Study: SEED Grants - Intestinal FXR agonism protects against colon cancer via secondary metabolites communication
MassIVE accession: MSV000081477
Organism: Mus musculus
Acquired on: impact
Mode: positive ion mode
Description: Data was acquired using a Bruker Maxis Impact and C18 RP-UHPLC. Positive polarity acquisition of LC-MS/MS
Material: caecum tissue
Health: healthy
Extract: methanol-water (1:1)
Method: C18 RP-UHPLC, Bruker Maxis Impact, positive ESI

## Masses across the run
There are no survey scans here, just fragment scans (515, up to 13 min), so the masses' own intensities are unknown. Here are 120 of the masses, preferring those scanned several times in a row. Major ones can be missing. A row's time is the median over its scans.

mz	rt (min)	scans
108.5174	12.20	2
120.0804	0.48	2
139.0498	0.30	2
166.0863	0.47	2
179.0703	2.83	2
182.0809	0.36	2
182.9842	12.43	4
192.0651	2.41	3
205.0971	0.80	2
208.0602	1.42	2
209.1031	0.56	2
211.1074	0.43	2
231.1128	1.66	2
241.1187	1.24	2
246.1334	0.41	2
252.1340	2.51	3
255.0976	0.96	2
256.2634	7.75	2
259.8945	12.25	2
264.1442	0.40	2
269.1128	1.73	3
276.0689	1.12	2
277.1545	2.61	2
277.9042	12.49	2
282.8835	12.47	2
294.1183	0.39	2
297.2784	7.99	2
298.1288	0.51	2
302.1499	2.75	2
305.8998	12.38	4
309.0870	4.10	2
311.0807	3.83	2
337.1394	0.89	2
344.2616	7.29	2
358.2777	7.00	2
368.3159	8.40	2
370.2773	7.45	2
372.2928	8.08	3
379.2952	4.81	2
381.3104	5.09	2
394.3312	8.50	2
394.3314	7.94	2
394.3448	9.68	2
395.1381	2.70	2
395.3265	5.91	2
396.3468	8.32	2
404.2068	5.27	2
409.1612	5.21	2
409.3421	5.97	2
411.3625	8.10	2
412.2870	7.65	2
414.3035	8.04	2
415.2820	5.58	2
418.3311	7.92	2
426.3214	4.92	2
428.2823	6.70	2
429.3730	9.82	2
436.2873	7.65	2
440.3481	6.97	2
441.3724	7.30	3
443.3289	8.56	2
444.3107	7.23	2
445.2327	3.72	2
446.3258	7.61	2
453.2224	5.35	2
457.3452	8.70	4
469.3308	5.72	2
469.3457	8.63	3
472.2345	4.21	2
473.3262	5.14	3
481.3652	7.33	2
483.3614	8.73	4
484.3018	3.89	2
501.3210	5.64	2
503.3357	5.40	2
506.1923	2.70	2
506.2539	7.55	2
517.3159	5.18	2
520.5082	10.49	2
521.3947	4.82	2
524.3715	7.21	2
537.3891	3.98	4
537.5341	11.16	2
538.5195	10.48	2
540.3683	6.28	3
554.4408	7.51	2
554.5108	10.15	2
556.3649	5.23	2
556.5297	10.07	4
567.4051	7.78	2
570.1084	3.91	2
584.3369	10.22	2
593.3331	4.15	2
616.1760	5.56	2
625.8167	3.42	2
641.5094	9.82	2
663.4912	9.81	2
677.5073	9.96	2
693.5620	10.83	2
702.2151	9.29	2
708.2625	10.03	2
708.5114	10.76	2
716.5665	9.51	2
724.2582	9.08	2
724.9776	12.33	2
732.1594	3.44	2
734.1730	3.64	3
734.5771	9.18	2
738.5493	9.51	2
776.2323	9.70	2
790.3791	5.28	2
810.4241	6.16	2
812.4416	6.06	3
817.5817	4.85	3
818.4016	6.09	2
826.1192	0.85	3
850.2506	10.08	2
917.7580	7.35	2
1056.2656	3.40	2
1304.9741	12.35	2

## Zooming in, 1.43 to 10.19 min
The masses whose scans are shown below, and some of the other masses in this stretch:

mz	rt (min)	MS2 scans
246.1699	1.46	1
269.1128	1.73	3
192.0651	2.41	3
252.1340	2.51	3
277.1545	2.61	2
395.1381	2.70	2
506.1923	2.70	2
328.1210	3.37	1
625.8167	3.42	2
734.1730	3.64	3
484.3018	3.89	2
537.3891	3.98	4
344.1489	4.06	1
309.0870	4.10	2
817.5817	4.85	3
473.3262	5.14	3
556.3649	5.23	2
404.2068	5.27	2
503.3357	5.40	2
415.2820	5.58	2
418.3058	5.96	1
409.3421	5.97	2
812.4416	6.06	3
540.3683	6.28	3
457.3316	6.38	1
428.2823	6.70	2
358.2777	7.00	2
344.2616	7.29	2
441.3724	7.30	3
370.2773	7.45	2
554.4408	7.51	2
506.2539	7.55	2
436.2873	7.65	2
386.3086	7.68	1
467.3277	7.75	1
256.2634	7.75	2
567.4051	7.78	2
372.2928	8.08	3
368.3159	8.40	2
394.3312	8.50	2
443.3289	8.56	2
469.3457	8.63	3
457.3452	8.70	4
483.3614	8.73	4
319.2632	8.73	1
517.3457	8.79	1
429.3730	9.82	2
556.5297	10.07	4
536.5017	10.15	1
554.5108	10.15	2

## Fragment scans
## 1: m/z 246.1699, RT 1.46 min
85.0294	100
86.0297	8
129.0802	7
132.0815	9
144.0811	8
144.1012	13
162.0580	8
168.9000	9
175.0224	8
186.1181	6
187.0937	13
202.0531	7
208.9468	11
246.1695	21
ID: Composition C12H24NO4+; not identified further.

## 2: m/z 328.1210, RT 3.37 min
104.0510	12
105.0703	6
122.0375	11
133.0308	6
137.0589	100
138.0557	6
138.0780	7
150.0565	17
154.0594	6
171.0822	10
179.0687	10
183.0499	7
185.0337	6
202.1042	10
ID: Composition C15H22NO5S+; not identified further.
Fragment ions: 105.0703: C8H9+; 133.0308: C5H9O2S+; 137.0589: C8H9O2+

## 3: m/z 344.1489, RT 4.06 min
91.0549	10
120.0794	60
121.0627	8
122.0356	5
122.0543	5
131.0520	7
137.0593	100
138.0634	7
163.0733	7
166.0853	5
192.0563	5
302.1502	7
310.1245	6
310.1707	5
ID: Composition C19H22NO5+; not identified further.
Fragment ions: 91.0549: C7H7+; 137.0593: C8H9O2+; 166.0853: C9H12NO2+

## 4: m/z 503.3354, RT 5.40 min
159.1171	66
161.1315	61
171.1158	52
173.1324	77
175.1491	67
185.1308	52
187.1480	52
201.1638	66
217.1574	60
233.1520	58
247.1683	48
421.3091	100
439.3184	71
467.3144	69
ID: Ion C30H47O6+, likely [M+H]+ of C30H46O6; structure open.
Fragment ions: 159.1171: C12H15+; 161.1315: C12H17+; 171.1158: C13H15+; 173.1324: C13H17+; 187.1480: C14H19+; 201.1638: C15H21+; 217.1574: C15H21O+; 247.1683: C16H23O2+; 421.3091: C29H41O2+; 439.3184: C29H43O3+ loss of CH2O2 + H2O; 467.3144: C30H43O4+ loss of 2 H2O

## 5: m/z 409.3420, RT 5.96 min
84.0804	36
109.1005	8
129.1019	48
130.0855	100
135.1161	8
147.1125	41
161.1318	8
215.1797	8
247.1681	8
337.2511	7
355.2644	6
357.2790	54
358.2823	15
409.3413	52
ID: [M+H]+ of C24H44N2O3. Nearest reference: FA 18:2 amide of lysine; the fit is partial. Double-bond position and branching are not determined.
Fragment ions: 84.0804: C5H10N+; 109.1005: C8H13+; 129.1019: C6H13N2O+; 130.0855: C6H12NO2+; 135.1161: C10H15+; 147.1125: C6H15N2O2+; 161.1318: C12H17+; 215.1797: C16H23+; 409.3413: C24H45N2O3+ (precursor)

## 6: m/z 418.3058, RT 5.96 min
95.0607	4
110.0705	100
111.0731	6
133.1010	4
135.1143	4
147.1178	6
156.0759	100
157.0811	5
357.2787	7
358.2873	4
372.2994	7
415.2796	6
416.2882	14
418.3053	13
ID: Ion C24H40N3O3+, likely [M+H]+ of C24H39N3O3; structure open.
Fragment ions: 110.0705: C5H8N3+; 156.0759: C6H10N3O2+; 372.2994: C23H38N3O+ loss of CH2O2; 418.3053: C24H40N3O3+ (precursor)

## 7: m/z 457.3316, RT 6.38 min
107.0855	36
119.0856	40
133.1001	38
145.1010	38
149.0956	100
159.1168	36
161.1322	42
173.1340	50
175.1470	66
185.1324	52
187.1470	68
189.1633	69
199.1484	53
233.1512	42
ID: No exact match. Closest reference: Maslinic acid, CC1(C)CCC2(C(=O)O)CCC3(C)C(=CCC4C5(C)CC(O)C(O)C(C)(C)C5CCC43C)C2C1 ([M+H-H2O]+ 455.3520), shifted by +1.9793 (+O -CH2). Ion formula C29H45O4+. The link is tentative.
Fragment ions: 107.0855: C8H11+; 119.0856: C9H11+; 133.1001: C10H13+; 145.1010: C11H13+; 149.0956: C10H13O+; 159.1168: C12H15+; 161.1322: C12H17+; 175.1470: C13H19+; 185.1324: C14H17+; 187.1470: C14H19+; 189.1633: C14H21+; 199.1484: C15H19+

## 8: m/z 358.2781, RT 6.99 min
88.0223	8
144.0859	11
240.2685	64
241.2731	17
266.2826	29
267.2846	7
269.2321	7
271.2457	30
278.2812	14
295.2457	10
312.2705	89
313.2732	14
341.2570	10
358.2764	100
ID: Tentative composition C20H40NO2S+. A better scan would help confirm this.
Fragment ions: 88.0223: C3H6NS+; 240.2685: C16H34N+; 266.2826: C18H36N+ loss of C2H4O2S; 271.2457: C17H35S+ loss of C3H5NO2; 295.2457: C19H35S+ loss of CH5NO2; 312.2705: C19H38NS+ loss of CH2O2; 358.2764: C20H40NO2S+ (precursor)

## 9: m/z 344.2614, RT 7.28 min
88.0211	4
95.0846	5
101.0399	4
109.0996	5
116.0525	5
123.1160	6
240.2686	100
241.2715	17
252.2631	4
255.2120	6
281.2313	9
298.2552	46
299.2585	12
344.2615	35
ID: Ion C19H38NO2S+, likely [M+H]+ of C19H37NO2S; structure open.
Candidates for C19H37NO2S [M+H]+, with the chance of each: CCCCCCCCCCCCCCCC1NC(C(=O)O)CS1 (in silico) (21%); not listed (79%)
Fragment ions: 88.0211: C3H6NS+; 95.0846: C7H11+; 116.0525: C5H10NS+; 123.1160: C9H15+; 240.2686: C16H34N+; 298.2552: C18H36NS+ loss of CH2O2; 344.2615: C19H38NO2S+ (precursor)

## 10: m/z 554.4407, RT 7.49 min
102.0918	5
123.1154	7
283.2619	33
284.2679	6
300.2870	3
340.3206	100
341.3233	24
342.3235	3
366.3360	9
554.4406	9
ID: Composition C32H60NO6+; not identified further.
Fragment ions: 102.0918: C5H12NO+; 283.2619: C18H35O2+; 340.3206: C21H42NO2+; 366.3360: C23H44NO2+; 554.4406: C32H60NO6+ (precursor)

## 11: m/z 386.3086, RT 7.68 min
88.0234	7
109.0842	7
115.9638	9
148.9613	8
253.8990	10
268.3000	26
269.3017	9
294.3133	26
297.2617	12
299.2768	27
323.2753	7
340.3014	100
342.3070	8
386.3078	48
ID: Tentative composition C22H44NO2S+.
Fragment ions: 268.3000: C18H38N+; 297.2617: C19H37S+ loss of C3H7NO2; 299.2768: C19H39S+ loss of C3H5NO2; 323.2753: C21H39S+ loss of CH5NO2; 340.3014: C21H42NS+ loss of CH2O2; 386.3078: C22H44NO2S+ (precursor)

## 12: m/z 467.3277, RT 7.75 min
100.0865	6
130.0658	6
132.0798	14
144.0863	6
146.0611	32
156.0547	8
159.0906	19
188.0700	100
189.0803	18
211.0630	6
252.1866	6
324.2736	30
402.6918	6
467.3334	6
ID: Tentatively the lipid FA 18:2 amide of tryptophan (C29H42N2O3, [M+H]+).
Fragment ions: 130.0658: C9H8N+; 132.0798: C9H10N+; 159.0906: C10H11N2+; 188.0700: C11H10NO2+

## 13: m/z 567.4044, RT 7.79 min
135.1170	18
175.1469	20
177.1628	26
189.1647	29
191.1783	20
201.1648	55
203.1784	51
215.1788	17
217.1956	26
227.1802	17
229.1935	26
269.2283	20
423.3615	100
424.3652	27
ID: Composition C36H55O5+; not identified further. Likely class: Prenol lipids.
Fragment ions: 135.1170: C10H15+; 175.1469: C13H19+; 177.1628: C13H21+; 191.1783: C14H23+; 203.1784: C15H23+; 215.1788: C16H23+; 217.1956: C16H25+; 423.3615: C30H47O+

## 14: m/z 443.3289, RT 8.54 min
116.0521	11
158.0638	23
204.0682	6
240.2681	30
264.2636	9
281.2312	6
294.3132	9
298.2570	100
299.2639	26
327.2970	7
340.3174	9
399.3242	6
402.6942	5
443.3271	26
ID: Ion C24H47N2O3S+, likely [M+H]+ of C24H46N2O3S; structure open. Likely class: Carboxylic acids and derivatives.
Candidates for C24H46N2O3S [M+H]+, with the chance of each: CCCCCCCCCCCCCCCC1NC(C(=O)NC(C(=O)O)C(C)C)CS1 (in silico) (17%); CCCCCCCCC=CCCCCCCNC(CS)C(=O)NC(C(=O)O)C(C)C (in silico) (6%); not listed (77%)
Fragment ions: 116.0521: C5H10NS+; 158.0638: C7H12NOS+; 204.0682: C8H14NO3S+; 240.2681: C16H34N+; 298.2570: C18H36NS+; 443.3271: C24H47N2O3S+ (precursor)

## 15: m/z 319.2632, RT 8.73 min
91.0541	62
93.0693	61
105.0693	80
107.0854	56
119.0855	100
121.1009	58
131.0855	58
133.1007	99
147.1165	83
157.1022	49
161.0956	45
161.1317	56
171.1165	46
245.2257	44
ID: Level 3: C21H34O2 | [M+H]+ | FA 20:4 methyl ester or isomer. The chain is known only by its carbons and double bonds.
Fragment ions: 93.0693: C7H9+; 105.0693: C8H9+; 107.0854: C8H11+; 119.0855: C9H11+; 121.1009: C9H13+; 131.0855: C10H11+; 133.1007: C10H13+; 147.1165: C11H15+; 161.0956: C11H13O+; 161.1317: C12H17+; 171.1165: C13H15+; 245.2257: C18H29+ loss of C3H6O2

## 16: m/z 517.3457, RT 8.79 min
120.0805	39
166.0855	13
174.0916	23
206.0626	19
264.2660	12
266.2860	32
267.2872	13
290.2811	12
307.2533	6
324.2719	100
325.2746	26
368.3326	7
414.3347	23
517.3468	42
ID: Ion C30H49N2O3S+, likely [M+H]+ of C30H48N2O3S; structure open. Likely class: Carboxylic acids and derivatives.
Candidates for C30H48N2O3S [M+H]+, with the chance of each: CCCCCC=CCC=CCCCCCCCCNC(CS)C(=O)NC(Cc1ccccc1)C(=O)O (in silico) (16%); O=C(O)C(Cc1ccccc1)NC(=O)C1CSC2(CCCCCCCCCCCCCCCCC2)N1 (in silico) (5%); not listed (79%)
Fragment ions: 120.0805: C8H10N+; 166.0855: C9H12NO2+; 174.0916: C11H12NO+; 206.0626: C11H12NOS+; 324.2719: C20H38NS+; 414.3347: C27H44NO2+; 517.3468: C30H49N2O3S+ (precursor)

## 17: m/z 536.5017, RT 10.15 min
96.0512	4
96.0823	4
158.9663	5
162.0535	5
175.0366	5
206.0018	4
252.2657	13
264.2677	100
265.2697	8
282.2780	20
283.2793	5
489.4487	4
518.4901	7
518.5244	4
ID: Level 3: Cer 18:1;O2/16:1 | C34H65NO3 | [M+H]+. Double-bond positions are not determined.
Fragment ions: 264.2677: C18H34N+; 282.2780: C18H36NO+; 518.4901: C34H64NO2+ loss of H2O

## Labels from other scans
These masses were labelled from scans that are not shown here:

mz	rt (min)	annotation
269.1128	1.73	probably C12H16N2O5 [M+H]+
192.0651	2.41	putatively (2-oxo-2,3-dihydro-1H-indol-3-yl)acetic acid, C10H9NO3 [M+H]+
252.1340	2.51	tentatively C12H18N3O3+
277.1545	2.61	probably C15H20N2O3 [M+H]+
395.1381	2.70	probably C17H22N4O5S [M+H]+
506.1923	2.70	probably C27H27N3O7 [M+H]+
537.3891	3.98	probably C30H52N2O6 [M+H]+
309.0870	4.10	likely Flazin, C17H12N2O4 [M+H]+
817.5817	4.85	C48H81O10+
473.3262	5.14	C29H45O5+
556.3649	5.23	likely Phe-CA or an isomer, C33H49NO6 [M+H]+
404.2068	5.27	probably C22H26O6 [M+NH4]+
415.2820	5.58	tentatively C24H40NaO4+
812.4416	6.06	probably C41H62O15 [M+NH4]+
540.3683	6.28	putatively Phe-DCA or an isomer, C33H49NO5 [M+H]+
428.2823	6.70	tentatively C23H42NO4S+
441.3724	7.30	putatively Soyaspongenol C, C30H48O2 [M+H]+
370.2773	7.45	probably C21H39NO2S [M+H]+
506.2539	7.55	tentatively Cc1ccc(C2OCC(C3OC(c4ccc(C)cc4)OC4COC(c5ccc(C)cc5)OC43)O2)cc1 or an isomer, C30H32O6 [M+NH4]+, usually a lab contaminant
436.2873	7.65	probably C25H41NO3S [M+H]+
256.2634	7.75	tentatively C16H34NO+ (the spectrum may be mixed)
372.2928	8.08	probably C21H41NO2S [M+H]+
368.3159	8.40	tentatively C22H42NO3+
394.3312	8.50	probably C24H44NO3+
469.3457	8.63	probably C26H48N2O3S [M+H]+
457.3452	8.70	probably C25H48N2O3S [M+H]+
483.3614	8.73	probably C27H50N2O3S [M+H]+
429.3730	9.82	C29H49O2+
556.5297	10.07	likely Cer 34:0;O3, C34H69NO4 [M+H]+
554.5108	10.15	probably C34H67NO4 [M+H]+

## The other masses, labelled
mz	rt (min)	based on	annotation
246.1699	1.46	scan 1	probably C12H24NO4+
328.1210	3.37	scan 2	C15H22NO5S+
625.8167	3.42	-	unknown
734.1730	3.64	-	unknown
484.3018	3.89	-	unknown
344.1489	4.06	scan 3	C19H22NO5+
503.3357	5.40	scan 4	probably C30H46O6 [M+H]+
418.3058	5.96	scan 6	probably C24H39N3O3 [M+H]+
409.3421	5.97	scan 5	tentatively FA 18:2 amide of lysine or an isomer, C24H44N2O3 [M+H]+
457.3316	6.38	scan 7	C29H45O4+
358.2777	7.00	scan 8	tentatively C20H40NO2S+
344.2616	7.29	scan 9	probably C19H37NO2S [M+H]+
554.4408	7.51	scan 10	C32H60NO6+
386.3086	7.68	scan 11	tentatively C22H44NO2S+
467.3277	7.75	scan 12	tentatively FA 18:2 amide of tryptophan, C29H42N2O3 [M+H]+
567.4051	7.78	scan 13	C36H55O5+
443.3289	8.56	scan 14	probably C24H46N2O3S [M+H]+
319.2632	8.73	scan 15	tentatively FA 20:4 methyl ester or an isomer, C21H34O2 [M+H]+
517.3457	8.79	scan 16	probably C30H48N2O3S [M+H]+
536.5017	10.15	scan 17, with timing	Cer 18:1;O2/16:1, C34H65NO3 [M+H]+, though it may just be [M+H-H2O]+ of the molecule that gives 554.5108 (C34H67NO4)